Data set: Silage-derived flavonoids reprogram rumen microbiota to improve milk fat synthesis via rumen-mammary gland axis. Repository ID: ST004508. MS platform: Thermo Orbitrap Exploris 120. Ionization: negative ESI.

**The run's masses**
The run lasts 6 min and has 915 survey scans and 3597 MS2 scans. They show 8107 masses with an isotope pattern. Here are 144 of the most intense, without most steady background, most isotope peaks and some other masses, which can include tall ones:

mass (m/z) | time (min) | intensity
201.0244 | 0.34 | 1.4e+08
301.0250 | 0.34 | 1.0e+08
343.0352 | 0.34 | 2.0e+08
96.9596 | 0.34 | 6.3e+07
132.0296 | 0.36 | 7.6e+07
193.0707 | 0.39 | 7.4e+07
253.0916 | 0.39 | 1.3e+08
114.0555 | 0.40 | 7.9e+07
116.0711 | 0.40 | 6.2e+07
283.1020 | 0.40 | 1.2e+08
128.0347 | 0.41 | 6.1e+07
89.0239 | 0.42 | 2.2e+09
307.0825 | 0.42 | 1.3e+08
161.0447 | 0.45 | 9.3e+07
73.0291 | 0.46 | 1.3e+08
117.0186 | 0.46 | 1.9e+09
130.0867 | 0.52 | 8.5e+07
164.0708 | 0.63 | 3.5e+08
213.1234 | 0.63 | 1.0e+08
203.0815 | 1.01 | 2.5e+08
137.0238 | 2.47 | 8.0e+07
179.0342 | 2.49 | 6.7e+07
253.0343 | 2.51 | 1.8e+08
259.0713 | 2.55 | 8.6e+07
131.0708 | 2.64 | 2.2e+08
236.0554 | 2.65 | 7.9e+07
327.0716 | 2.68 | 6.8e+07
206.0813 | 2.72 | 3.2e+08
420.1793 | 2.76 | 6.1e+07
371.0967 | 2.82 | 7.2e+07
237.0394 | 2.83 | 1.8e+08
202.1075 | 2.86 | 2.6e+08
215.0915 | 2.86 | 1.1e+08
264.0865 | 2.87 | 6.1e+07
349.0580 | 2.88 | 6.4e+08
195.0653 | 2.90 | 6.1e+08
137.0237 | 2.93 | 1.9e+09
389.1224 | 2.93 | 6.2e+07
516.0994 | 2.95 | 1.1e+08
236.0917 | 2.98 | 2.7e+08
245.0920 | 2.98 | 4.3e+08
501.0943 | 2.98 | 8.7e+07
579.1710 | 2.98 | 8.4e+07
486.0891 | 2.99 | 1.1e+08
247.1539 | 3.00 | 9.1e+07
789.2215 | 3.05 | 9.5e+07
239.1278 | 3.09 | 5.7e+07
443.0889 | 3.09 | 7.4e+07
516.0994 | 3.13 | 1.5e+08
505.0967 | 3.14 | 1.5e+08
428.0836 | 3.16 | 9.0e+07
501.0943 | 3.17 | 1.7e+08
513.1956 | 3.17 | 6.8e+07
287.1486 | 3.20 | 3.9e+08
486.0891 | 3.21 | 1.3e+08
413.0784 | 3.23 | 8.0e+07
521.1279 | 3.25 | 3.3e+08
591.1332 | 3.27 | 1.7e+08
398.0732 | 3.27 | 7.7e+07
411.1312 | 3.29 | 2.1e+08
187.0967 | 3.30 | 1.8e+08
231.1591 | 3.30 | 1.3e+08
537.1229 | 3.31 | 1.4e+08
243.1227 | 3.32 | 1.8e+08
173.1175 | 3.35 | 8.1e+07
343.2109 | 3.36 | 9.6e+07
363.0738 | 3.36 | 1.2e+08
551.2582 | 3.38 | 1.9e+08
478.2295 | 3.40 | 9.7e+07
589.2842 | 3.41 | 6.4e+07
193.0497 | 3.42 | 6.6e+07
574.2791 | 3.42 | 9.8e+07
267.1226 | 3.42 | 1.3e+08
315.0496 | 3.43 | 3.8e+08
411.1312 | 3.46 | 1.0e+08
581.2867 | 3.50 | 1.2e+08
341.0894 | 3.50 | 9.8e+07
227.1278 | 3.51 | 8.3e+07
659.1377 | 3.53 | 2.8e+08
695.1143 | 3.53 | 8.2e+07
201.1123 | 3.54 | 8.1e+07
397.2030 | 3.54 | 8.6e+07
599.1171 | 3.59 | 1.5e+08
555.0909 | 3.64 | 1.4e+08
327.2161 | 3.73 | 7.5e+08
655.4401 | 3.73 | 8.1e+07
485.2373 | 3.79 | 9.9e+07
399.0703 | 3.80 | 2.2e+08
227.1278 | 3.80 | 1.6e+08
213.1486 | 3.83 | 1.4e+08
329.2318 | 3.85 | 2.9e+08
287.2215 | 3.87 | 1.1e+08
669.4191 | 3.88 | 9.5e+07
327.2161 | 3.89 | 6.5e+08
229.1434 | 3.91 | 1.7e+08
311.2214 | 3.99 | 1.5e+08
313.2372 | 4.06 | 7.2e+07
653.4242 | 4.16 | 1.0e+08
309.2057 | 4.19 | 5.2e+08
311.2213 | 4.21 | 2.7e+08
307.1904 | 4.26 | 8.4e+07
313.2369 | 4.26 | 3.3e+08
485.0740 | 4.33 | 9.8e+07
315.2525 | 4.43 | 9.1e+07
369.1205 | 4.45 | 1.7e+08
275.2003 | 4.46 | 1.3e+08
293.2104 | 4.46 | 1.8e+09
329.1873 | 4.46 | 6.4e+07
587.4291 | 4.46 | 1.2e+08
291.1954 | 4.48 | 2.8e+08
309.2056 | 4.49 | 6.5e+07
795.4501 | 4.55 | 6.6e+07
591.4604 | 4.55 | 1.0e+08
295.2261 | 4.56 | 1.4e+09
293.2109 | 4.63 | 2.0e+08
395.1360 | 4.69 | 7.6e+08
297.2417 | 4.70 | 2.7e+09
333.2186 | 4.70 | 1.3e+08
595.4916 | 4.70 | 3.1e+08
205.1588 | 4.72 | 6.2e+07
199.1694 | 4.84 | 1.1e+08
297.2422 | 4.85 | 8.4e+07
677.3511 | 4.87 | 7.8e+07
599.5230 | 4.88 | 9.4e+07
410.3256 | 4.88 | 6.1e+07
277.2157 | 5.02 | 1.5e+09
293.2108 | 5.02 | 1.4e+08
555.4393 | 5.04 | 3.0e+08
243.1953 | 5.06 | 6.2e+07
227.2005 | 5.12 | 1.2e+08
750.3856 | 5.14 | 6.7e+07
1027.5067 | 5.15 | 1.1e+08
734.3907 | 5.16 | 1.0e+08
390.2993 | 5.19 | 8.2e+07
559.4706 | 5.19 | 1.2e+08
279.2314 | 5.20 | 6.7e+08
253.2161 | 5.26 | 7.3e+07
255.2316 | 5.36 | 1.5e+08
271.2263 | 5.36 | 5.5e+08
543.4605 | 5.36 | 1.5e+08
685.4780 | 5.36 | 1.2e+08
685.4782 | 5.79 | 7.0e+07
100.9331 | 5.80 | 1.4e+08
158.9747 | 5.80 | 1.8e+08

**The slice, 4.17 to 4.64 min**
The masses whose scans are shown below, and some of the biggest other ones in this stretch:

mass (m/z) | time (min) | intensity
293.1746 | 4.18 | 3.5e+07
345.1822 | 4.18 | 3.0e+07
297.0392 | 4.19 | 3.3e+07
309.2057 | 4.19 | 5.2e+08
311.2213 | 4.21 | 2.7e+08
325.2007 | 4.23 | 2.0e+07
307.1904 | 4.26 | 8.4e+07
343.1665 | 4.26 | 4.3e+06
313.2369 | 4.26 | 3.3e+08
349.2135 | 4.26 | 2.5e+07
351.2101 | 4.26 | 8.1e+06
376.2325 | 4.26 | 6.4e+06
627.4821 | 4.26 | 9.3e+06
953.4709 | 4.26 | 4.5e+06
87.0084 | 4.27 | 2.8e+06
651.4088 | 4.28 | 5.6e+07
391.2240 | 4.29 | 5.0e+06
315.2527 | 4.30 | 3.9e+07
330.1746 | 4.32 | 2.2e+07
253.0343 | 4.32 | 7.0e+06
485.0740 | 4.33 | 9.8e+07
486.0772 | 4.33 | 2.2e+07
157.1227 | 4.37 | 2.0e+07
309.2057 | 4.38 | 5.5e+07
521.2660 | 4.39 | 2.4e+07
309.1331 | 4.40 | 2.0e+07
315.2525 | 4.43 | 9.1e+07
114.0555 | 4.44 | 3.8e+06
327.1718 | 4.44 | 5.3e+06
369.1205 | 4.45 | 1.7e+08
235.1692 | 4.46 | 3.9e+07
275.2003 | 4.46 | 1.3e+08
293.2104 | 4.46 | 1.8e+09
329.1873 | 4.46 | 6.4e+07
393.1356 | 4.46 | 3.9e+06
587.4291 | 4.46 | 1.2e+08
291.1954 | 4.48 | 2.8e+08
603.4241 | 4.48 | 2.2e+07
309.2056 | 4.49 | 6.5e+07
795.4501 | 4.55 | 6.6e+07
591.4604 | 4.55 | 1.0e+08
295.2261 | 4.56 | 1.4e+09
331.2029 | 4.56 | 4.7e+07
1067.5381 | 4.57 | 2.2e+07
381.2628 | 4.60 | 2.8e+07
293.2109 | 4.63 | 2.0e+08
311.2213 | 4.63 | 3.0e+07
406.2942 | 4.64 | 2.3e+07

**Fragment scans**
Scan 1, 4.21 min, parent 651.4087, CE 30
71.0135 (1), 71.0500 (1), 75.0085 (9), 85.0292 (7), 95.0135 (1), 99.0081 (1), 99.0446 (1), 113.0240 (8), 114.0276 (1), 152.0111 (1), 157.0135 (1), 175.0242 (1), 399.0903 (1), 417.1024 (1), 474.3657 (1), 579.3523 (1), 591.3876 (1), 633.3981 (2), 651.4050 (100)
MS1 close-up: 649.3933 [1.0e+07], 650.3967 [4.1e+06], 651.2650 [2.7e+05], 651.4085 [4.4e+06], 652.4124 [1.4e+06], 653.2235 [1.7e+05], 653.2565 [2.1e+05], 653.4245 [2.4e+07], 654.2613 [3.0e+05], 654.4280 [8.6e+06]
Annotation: The ion is C36H59O10-.
Annotated peaks:
  m/z 71.0135 C3H3O2-
  m/z 71.0500 C4H7O-
  m/z 75.0085 C2H3O3-
  m/z 85.0292 C4H5O2-
  m/z 95.0135 C5H3O2-
  m/z 99.0081 C4H3O3-
  m/z 99.0446 C5H7O2-
  m/z 113.0240 C5H5O3-
  m/z 152.0111 C7H4O4-•
  m/z 157.0135 C6H5O5-
  m/z 175.0242 C6H7O6-
  m/z 579.3523 C32H51O9-
  m/z 591.3876 C34H55O8-
  m/z 633.3981 C36H57O9-
  m/z 651.4050 C36H59O10- precursor

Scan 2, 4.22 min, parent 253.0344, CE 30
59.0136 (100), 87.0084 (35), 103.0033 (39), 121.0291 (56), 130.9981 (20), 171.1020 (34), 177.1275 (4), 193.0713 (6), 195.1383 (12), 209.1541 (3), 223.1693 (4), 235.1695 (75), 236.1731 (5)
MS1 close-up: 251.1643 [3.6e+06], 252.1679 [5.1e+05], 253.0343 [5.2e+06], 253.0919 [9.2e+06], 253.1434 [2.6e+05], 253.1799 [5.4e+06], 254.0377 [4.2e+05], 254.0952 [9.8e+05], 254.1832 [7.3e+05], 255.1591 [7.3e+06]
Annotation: C11H9O7-; most likely C11H10O7 as [M-H]-. No structure assigned.
Annotated peaks:
  m/z 59.0136 C2H3O2-
  m/z 87.0084 C3H3O3-
  m/z 103.0033 C3H3O4-
  m/z 121.0291 C7H5O2-
  m/z 130.9981 C4H3O5-
Ranked candidates for C11H10O7 [M-H]-:
  Benzoyl meso-tartaric acid, O=C(OC(C(=O)O)C(O)C(=O)O)c1ccccc1 (21%)
  4-benzoyloxy-2,3-dihydroxy-4-oxobutanoic acid, O=C(OC(=O)C(O)C(O)C(=O)O)c1ccccc1 (5%)
  none of these (74%)

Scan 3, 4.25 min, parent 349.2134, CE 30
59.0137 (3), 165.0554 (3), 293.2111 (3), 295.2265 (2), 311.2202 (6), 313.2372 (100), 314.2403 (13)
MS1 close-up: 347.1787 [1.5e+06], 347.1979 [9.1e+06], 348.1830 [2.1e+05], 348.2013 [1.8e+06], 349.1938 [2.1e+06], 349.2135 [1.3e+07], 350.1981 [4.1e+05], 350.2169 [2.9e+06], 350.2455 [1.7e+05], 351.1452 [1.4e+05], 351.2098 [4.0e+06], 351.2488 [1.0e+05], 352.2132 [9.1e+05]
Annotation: C18H34ClO4-; most likely C18H34O4 as [M+Cl]-. No structure assigned. Class: Fatty Acyls.
Annotated peaks:
  m/z 313.2372 C18H33O4-

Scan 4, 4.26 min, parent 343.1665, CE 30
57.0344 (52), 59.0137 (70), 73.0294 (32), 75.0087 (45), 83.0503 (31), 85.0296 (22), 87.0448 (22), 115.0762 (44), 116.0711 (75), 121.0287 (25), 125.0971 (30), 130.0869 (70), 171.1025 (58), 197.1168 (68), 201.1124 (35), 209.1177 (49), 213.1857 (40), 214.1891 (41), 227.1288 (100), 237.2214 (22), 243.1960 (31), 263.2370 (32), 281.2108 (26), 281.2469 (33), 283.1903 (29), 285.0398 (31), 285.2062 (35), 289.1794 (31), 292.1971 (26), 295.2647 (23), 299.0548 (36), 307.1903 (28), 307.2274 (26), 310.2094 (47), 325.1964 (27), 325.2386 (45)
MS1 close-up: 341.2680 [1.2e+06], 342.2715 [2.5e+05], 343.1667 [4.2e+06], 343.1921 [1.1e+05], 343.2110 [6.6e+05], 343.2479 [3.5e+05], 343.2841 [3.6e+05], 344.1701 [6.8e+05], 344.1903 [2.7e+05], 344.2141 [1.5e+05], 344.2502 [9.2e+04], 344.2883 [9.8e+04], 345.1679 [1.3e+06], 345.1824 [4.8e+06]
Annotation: C18H28ClO4-; most likely C18H28O4 as [M+Cl]-. No structure assigned. This ion alone may not settle the call.
Annotated peaks:
  m/z 57.0344 C3H5O-
  m/z 59.0137 C2H3O2-
  m/z 73.0294 C3H5O2-
  m/z 75.0087 C2H3O3-
  m/z 83.0503 C5H7O-
  m/z 85.0296 C4H5O2-
  m/z 87.0448 C4H7O2-
  m/z 115.0762 C6H11O2-
  m/z 121.0287 C7H5O2-
  m/z 125.0971 C8H13O-
  m/z 171.1025 C9H15O3-
  m/z 197.1168 C11H17O3-
  m/z 201.1124 C10H17O4-
  m/z 209.1177 C12H17O3-
  m/z 213.1857 C13H25O2-
  m/z 227.1288 C12H19O4-
  m/z 243.1960 C14H27O3-
  m/z 283.1903 C16H27O4-
  m/z 289.1794 C18H25O3-
  m/z 307.1903 C18H27O4-

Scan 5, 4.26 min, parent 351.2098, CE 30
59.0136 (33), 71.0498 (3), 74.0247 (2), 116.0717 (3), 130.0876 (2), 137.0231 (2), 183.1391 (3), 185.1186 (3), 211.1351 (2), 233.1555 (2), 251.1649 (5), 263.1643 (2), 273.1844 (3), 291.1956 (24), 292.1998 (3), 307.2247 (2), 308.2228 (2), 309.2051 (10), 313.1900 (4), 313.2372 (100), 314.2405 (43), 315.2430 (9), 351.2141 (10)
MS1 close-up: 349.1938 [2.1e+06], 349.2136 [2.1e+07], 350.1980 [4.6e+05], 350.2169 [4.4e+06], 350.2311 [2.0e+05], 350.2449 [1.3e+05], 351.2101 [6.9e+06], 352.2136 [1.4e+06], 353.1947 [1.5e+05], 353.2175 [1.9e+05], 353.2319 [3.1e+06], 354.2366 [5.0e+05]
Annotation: Best ion formula, uncertain: C18H34ClO4-. What was isolated is the M+2 isotope of that ion.

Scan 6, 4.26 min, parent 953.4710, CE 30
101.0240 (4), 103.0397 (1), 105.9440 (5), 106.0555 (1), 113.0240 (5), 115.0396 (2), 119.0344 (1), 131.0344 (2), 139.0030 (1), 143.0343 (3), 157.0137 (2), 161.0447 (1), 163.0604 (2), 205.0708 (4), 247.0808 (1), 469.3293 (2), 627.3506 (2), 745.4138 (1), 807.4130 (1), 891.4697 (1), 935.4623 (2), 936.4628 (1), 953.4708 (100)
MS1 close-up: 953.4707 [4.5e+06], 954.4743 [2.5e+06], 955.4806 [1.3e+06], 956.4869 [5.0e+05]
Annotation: C48H73O19-; most likely C48H74O19 as [M-H]-. No structure assigned.
Annotated peaks:
  m/z 101.0240 C4H5O3-
  m/z 103.0397 C4H7O3-
  m/z 113.0240 C5H5O3-
  m/z 115.0396 C5H7O3-
  m/z 119.0344 C4H7O4-
  m/z 131.0344 C5H7O4-
  m/z 143.0343 C6H7O4-
  m/z 157.0137 C6H5O5-
  m/z 161.0447 C6H9O5-
  m/z 163.0604 C6H11O5-
  m/z 205.0708 C8H13O6-
  m/z 247.0808 C10H15O7-
  m/z 469.3293 C30H45O4-
  m/z 627.3506 C36H51O9-
  m/z 745.4138 C41H61O12-
  m/z 807.4130 C42H63O15-
  m/z 891.4697 C47H71O16-
  m/z 935.4623 C48H71O18-
  m/z 953.4708 C48H73O19- precursor
Ranked candidates for C48H74O19 [M-H]-:
  CC1OC(OC2C(OC3C(OC4CCC5(C)C(CCC6(C)C5CC=C5C7CC8(C)CC(OC8=O)C7(C)CCC56C)C4(C)CO)OC(C(=O)O)C(O)C3O)OC(CO)C(O)C2O)C(O)C(O)C1O (21%)
  Dumortierinoside A, CC1OC(OC2C(OC3C(OC4CCC5(C)C(CCC6(C)C5CC=C5C7CC(C)(C)CC(O)C78CC(OC8=O)C56C)C4(C)C)OC(C(=O)O)C(O)C3O)OC(CO)C(O)C2O)C(O)C(O)C1O (9%)
  CC1OC(OC2C(OC3C(OC4CCC5(C)C(CCC6(C)C5CC=C5C7CC(C)(C(=O)O)CC(=O)C7(C)CCC56C)C4(C)C)OC(C(=O)O)C(O)C3O)OC(CO)C(O)C2O)C(O)C(O)C1O (4%)
  none of these (66%)

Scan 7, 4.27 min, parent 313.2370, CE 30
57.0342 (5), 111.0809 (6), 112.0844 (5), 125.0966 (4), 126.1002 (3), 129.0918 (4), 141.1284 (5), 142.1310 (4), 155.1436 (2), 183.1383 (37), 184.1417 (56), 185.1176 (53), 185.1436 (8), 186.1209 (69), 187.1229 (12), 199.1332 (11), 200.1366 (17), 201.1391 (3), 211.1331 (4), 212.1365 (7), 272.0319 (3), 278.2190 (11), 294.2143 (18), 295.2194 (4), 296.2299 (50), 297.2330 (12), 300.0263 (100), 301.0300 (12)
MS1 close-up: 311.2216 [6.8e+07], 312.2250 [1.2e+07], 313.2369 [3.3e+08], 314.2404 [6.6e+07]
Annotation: Elutes with scan 3, and the two masses fit one molecule, C18H34O4, as [M+Cl]- there and [M-H]- here. So this ion is probably C18H33O4-.

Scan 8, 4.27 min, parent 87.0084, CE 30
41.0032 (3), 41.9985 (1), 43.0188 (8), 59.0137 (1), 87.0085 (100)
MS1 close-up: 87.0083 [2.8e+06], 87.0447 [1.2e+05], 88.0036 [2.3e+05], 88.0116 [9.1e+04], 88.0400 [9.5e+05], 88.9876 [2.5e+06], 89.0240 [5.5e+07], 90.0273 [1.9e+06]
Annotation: The ion is C3H3O3-.
Annotated peaks:
  m/z 41.0032 C2HO-
  m/z 43.0188 C2H3O-
  m/z 59.0137 C2H3O2-
  m/z 87.0085 C3H3O3- precursor

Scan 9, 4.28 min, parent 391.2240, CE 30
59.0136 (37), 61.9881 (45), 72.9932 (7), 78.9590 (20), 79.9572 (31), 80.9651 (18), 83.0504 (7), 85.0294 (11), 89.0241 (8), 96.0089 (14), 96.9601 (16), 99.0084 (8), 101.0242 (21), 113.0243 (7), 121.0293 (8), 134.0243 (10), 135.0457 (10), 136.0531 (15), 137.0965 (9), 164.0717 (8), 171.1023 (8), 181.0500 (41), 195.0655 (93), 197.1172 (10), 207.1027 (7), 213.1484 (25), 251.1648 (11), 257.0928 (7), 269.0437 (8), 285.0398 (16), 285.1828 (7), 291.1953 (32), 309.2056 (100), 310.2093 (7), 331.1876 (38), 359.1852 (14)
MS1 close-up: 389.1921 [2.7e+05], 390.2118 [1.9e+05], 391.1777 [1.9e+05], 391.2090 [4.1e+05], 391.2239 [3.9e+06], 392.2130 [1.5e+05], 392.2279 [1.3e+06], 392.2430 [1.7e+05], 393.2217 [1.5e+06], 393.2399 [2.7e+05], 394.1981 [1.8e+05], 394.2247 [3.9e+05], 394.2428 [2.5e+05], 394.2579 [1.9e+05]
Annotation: Best ion formula, uncertain: C20H36ClO5-. This ion alone may not settle the call.

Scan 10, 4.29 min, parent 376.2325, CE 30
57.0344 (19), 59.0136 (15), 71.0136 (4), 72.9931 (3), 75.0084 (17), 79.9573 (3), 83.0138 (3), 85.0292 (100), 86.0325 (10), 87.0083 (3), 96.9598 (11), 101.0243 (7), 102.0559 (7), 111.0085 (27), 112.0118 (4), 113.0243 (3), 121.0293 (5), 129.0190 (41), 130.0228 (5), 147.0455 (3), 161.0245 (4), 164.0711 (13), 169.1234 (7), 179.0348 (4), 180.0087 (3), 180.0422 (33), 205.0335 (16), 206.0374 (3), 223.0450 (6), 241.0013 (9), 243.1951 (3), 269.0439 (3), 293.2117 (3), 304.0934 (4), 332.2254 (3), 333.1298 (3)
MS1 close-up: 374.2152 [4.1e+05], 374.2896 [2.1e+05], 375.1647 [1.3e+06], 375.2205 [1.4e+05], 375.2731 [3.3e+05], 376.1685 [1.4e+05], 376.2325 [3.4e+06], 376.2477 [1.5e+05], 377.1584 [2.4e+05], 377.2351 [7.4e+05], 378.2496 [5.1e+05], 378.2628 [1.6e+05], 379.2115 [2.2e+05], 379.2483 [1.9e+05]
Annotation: Elutes with scan 3, and together they fit one molecule, C18H34O4, as [M+Cl]- there and [M+NO3]- here. Going by this scan only: By mass alone: 129.0190 C5H5O4-, 111.0085 C5H3O3-, 102.0559 C4H8NO2-, 101.0243 C4H5O3-, 85.0292 C4H5O2-, 75.0084 C2H3O3-, 59.0136 C2H3O2-, 57.0344 C3H5O-.

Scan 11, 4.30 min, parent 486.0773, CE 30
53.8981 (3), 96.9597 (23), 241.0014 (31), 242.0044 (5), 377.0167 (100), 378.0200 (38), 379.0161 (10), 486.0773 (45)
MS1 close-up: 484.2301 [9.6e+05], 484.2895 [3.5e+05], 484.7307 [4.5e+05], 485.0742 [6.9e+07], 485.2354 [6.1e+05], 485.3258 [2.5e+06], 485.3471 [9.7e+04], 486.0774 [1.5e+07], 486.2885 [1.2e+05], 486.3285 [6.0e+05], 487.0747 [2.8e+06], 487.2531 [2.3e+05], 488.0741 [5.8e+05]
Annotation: C20H21O12S-; most likely C20H22O12S as [M-H]-. No structure assigned. What was isolated is the M+1 isotope of that ion.

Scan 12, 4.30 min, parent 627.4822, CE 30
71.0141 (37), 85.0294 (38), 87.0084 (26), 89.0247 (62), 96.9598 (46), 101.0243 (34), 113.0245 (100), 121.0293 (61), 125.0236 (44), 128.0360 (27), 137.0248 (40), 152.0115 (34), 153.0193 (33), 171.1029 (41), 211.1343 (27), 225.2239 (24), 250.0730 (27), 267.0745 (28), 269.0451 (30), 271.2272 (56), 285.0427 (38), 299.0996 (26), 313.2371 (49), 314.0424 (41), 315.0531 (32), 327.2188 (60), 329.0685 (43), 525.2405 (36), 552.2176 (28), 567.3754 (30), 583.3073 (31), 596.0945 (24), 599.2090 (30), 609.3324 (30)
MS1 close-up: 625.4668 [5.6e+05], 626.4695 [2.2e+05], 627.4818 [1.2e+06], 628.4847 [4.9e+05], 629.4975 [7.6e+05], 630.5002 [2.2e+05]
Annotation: Comes out with scan 3, and the two masses fit one molecule, C18H34O4, as [M+Cl]- there and [2M-H]- here. So this ion is probably C36H67O8-.

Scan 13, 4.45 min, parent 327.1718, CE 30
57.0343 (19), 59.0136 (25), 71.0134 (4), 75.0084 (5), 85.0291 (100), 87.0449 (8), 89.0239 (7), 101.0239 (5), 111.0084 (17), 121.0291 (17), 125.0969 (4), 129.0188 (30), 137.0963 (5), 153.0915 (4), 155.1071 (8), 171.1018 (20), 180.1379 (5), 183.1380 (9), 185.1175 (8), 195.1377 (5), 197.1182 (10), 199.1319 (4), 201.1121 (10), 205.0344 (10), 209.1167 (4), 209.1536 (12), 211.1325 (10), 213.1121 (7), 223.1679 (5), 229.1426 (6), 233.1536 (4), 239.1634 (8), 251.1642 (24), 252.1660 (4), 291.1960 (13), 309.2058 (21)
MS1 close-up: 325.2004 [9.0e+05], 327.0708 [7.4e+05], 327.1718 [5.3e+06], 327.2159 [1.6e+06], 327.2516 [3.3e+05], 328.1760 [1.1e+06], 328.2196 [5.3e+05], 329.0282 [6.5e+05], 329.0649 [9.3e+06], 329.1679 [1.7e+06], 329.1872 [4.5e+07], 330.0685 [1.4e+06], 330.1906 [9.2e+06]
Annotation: A weak lead: FA 18:4;O, C18H28O3, [M+Cl]-. This ion alone may not settle the call.
Annotated peaks:
  m/z 57.0343 C3H5O-
  m/z 59.0136 C2H3O2-
  m/z 71.0134 C3H3O2-
  m/z 75.0084 C2H3O3-
  m/z 85.0291 C4H5O2-
  m/z 87.0449 C4H7O2-
  m/z 89.0239 C3H5O3-
  m/z 101.0239 C4H5O3-
  m/z 111.0084 C5H3O3-
  m/z 121.0291 C7H5O2-
  m/z 125.0969 C8H13O-
  m/z 137.0963 C9H13O-
  m/z 153.0915 C9H13O2-
  m/z 155.1071 C9H15O2-
  m/z 171.1018 C9H15O3-
  m/z 183.1380 C11H19O2-
  m/z 185.1175 C10H17O3-
  m/z 195.1377 C12H19O2-
  m/z 197.1182 C11H17O3-
  m/z 209.1167 C12H17O3-
  m/z 209.1536 C13H21O2-
  m/z 211.1325 C12H19O3-
  m/z 233.1536 C15H21O2-
  m/z 239.1634 C14H23O3-
  m/z 251.1642 C15H23O3-
  m/z 291.1960 C18H27O3-

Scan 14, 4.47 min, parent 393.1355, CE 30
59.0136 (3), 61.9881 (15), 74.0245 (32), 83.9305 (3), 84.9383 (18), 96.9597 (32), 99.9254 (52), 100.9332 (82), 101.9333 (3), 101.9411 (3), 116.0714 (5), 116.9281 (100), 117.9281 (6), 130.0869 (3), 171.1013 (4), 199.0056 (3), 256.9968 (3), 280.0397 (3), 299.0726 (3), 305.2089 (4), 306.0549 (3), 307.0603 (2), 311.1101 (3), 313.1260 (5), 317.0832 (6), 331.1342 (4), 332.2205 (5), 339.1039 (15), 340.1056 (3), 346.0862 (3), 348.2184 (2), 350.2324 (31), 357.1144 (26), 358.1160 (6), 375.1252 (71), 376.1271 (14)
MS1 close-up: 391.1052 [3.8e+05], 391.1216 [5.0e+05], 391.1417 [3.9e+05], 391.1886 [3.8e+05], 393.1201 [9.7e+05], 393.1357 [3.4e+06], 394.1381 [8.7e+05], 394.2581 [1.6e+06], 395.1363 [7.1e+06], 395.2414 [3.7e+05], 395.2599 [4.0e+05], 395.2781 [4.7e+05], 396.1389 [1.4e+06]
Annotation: Precursor loses H2O to 375.1252, 2 H2O to 357.1144, 3 H2O to 339.1039. By mass alone: 116.0714 C5H10NO2-, 74.0245 C2H4NO2-.

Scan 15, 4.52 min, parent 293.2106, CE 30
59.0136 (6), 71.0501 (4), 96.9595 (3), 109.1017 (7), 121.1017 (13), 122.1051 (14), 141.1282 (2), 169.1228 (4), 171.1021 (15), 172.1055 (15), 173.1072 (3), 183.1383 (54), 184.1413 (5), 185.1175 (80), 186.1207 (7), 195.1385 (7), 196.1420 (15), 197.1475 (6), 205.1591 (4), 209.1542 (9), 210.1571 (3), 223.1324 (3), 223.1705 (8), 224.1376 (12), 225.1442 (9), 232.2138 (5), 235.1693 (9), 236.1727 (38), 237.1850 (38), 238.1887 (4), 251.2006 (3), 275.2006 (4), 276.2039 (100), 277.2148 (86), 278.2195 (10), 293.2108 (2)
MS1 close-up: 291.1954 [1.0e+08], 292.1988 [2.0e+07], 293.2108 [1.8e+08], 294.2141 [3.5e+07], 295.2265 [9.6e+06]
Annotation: The ion is C18H29O3-.

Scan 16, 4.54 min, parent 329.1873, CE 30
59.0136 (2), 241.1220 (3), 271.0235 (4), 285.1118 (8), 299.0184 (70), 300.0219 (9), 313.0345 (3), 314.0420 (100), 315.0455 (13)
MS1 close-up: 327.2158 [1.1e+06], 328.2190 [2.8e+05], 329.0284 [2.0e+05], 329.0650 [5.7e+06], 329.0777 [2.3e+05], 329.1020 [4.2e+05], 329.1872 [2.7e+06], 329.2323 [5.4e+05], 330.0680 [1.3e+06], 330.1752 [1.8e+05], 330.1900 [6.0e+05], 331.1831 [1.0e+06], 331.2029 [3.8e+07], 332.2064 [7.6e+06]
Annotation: Comes out with scan 15, and the two masses fit one molecule, C18H30O3, as [M-H]- there and [M+Cl]- here. That would make the ion C18H30ClO3-.

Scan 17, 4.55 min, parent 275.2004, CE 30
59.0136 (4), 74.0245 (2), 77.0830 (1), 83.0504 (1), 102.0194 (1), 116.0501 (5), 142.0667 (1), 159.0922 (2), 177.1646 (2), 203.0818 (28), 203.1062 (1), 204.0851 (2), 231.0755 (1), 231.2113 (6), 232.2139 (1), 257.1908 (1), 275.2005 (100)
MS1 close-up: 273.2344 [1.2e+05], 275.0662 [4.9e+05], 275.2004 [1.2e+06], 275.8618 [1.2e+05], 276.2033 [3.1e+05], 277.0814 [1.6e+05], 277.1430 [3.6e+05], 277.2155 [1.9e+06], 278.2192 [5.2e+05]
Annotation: Appears at about the same time as scan 15, and the two masses fit one molecule, C18H30O3, as [M-H]- there and [M-H-H2O]- here. So this ion is probably C18H27O2-.

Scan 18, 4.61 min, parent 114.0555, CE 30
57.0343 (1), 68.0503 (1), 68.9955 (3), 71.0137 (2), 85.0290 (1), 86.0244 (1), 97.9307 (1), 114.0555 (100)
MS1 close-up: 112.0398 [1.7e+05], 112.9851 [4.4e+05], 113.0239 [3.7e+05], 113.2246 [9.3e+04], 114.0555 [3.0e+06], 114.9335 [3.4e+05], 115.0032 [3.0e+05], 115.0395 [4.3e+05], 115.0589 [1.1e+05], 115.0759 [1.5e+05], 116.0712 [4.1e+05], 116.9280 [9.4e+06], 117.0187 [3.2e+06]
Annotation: The ion is C5H8NO2-.
Annotated peaks:
  m/z 57.0343 C3H5O-
  m/z 68.0503 C4H6N-
  m/z 71.0137 C3H3O2-
  m/z 85.0290 C4H5O2-
  m/z 86.0244 C3H4NO2-
  m/z 114.0555 C5H8NO2- precursor

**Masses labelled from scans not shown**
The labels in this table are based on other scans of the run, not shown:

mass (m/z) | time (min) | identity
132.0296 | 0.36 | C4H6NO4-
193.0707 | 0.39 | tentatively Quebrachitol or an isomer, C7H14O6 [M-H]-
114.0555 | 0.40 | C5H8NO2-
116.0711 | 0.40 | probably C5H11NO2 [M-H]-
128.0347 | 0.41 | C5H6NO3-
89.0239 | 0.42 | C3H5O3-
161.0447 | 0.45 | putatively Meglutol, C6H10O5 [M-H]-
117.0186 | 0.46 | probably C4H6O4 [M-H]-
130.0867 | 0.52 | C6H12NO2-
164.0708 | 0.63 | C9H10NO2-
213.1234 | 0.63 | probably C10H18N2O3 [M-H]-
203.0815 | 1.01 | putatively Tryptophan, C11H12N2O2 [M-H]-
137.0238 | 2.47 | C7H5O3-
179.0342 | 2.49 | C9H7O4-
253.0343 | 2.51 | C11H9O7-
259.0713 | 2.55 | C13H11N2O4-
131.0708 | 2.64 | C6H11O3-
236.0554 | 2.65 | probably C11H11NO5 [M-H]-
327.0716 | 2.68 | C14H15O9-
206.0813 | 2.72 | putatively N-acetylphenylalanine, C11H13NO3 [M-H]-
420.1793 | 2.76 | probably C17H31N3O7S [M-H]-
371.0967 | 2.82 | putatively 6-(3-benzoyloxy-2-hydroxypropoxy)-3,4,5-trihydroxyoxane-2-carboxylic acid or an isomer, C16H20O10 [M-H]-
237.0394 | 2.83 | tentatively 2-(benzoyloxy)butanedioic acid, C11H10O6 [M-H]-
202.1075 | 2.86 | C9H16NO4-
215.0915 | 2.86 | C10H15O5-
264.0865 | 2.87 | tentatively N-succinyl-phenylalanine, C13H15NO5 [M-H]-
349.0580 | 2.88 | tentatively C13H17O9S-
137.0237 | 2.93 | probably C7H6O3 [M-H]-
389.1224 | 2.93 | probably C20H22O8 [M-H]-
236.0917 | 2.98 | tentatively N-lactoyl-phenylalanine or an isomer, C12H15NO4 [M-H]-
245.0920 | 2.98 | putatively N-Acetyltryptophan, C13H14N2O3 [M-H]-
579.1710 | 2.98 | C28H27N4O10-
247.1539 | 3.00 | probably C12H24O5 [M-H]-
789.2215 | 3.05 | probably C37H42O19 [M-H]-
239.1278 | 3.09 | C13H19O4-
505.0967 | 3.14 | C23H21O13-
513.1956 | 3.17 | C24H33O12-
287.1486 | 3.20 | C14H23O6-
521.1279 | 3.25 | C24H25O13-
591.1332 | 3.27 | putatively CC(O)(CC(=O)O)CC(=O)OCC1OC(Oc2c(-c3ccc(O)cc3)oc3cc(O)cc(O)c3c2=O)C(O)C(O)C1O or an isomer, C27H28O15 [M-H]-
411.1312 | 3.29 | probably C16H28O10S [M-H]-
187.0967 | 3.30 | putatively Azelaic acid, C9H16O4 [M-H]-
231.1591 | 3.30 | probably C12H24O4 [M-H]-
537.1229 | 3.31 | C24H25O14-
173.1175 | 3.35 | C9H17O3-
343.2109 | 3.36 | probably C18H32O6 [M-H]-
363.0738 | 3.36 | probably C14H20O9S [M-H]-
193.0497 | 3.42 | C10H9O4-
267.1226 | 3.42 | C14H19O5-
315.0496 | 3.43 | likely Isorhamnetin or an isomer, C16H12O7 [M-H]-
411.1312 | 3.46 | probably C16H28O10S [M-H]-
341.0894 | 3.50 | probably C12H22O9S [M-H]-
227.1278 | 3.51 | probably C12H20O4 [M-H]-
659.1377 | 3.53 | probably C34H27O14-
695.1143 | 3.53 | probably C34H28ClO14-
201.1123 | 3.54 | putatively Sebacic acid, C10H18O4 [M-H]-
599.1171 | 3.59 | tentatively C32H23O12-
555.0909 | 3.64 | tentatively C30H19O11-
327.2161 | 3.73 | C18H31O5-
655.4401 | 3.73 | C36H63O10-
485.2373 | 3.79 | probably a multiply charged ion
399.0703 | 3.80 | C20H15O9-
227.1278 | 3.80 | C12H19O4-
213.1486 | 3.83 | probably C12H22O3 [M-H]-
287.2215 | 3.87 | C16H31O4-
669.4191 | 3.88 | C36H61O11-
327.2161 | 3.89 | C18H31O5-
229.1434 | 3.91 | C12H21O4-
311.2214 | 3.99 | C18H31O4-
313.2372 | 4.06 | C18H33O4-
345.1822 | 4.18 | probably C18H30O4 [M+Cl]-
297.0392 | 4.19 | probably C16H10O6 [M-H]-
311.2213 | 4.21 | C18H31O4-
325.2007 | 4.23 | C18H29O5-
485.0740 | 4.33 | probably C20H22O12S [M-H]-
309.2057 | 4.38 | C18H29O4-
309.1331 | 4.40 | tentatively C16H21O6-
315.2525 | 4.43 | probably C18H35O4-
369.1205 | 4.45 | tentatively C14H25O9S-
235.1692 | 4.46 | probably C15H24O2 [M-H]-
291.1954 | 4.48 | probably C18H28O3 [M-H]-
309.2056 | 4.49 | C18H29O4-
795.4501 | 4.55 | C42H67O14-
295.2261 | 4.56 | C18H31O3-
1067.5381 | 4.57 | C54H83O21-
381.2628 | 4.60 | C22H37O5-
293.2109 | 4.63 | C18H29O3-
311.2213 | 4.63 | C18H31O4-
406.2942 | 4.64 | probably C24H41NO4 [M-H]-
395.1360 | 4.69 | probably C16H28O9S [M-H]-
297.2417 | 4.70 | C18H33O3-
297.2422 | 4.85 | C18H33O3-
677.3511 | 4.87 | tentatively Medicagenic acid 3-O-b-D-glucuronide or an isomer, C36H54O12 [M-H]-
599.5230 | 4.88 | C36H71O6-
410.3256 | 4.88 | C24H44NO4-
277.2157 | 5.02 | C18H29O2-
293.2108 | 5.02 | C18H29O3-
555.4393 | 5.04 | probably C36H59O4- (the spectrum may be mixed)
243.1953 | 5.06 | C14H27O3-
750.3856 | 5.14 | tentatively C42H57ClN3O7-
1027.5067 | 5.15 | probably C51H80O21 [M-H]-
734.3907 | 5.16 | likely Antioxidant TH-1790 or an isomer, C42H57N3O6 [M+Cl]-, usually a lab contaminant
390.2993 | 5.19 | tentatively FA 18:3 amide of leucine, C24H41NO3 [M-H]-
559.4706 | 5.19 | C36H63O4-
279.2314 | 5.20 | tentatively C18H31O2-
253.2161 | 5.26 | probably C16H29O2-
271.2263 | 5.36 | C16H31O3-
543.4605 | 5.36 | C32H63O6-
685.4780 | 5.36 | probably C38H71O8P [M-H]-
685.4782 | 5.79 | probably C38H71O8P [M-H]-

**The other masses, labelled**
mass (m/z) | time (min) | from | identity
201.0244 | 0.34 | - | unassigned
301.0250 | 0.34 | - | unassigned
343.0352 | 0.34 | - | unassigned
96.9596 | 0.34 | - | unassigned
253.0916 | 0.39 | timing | probably [M+CH3COO]- of the molecule that gives 193.0707 (tentatively Quebrachitol or an isomer)
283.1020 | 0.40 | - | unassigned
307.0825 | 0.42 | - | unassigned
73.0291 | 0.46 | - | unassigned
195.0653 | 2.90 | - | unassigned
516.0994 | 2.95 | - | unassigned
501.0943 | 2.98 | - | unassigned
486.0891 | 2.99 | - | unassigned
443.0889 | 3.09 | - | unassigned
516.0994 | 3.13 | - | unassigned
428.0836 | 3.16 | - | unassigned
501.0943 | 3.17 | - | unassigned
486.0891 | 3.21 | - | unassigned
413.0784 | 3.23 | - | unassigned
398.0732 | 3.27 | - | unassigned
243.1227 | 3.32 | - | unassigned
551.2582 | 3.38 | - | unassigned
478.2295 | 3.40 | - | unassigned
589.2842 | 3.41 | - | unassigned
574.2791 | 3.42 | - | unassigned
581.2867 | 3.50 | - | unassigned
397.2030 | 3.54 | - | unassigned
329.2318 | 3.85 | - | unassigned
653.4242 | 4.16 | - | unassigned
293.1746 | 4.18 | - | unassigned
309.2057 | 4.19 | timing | probably [M-H]- of the molecule that gives 345.1822 (C18H30O4)
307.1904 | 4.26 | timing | probably [M-H]- of the molecule that gives 343.1665 (C18H28O4)
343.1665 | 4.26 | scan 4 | probably C18H28O4 [M+Cl]-
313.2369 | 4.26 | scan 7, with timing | probably [M-H]- of the molecule that gives 349.2135 (C18H34O4)
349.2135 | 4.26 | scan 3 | probably C18H34O4 [M+Cl]-
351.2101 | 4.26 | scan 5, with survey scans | probably an isotope peak of 349.2135
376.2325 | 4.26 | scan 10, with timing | probably [M+NO3]- of the molecule that gives 349.2135 (C18H34O4)
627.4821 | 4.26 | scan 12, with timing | probably [2M-H]- of the molecule that gives 349.2135 (C18H34O4)
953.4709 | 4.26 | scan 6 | probably C48H74O19 [M-H]-
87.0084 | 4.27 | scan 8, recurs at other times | C3H3O3- (perhaps background, or a peak's tail)
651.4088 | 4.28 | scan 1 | C36H59O10-
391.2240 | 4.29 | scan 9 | tentatively C20H36ClO5-
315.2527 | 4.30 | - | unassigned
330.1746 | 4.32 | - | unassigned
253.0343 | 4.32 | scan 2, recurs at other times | probably C11H10O7 [M-H]- (perhaps background, or a peak's tail)
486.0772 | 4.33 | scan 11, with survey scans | probably an isotope peak of 485.0740
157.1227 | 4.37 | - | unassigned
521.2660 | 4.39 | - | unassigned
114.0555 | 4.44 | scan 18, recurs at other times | C5H8NO2- (perhaps background, or a peak's tail)
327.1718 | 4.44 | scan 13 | tentatively FA 18:4;O, C18H28O3 [M+Cl]-
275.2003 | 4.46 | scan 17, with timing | probably [M-H-H2O]- of the molecule that gives 293.2104 (C18H30O3)
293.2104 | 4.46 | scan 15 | probably C18H29O3-, which with 329.1873, 275.2003 and 587.4291 fits [M-H]- of C18H30O3
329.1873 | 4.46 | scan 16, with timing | probably [M+Cl]- of the molecule that gives 293.2104 (C18H30O3)
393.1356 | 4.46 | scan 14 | unassigned
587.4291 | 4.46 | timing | probably [2M-H]- of the molecule that gives 293.2104 (C18H30O3)
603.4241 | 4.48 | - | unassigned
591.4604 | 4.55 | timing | probably [2M-H]- of the molecule that gives 295.2261 (C18H32O3)
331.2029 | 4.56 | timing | probably [M+Cl]- of the molecule that gives 295.2261 (C18H32O3)
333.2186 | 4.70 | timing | probably [M+Cl]- of the molecule that gives 297.2417 (C18H34O3)
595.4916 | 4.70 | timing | probably [2M-H]- of the molecule that gives 297.2417 (C18H34O3)
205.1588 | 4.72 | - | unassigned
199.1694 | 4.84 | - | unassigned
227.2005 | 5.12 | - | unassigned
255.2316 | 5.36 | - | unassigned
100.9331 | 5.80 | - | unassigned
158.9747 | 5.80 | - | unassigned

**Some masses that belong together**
- At 0.39 min, 2 masses probably come from one molecule, tentatively Quebrachitol or an isomer (C7H14O6): 193.0707 [M-H]- and 253.0916 [M+CH3COO]-.
- At 4.18 min, 2 masses probably come from one molecule, C18H30O4: 345.1822 [M+Cl]- and 309.2057 [M-H]-.
- At 4.26 min, 2 masses probably come from one molecule, C18H28O4: 343.1665 [M+Cl]- and 307.1904 [M-H]-.
- At 4.26 min, 4 masses probably come from one molecule, C18H34O4: 349.2135 [M+Cl]-, 313.2369 [M-H]-, 376.2325 [M+NO3]- and 627.4821 [2M-H]-.
- At 4.46 min, 4 masses probably come from one molecule, C18H30O3: 293.2104 [M-H]-, 329.1873 [M+Cl]-, 275.2003 [M-H-H2O]- and 587.4291 [2M-H]-.
- At 4.56 min, 3 masses probably come from one molecule, C18H32O3: 295.2261 [M-H]-, 331.2029 [M+Cl]- and 591.4604 [2M-H]-.
- At 4.70 min, 3 masses probably come from one molecule, C18H34O3: 297.2417 [M-H]-, 333.2186 [M+Cl]- and 595.4916 [2M-H]-.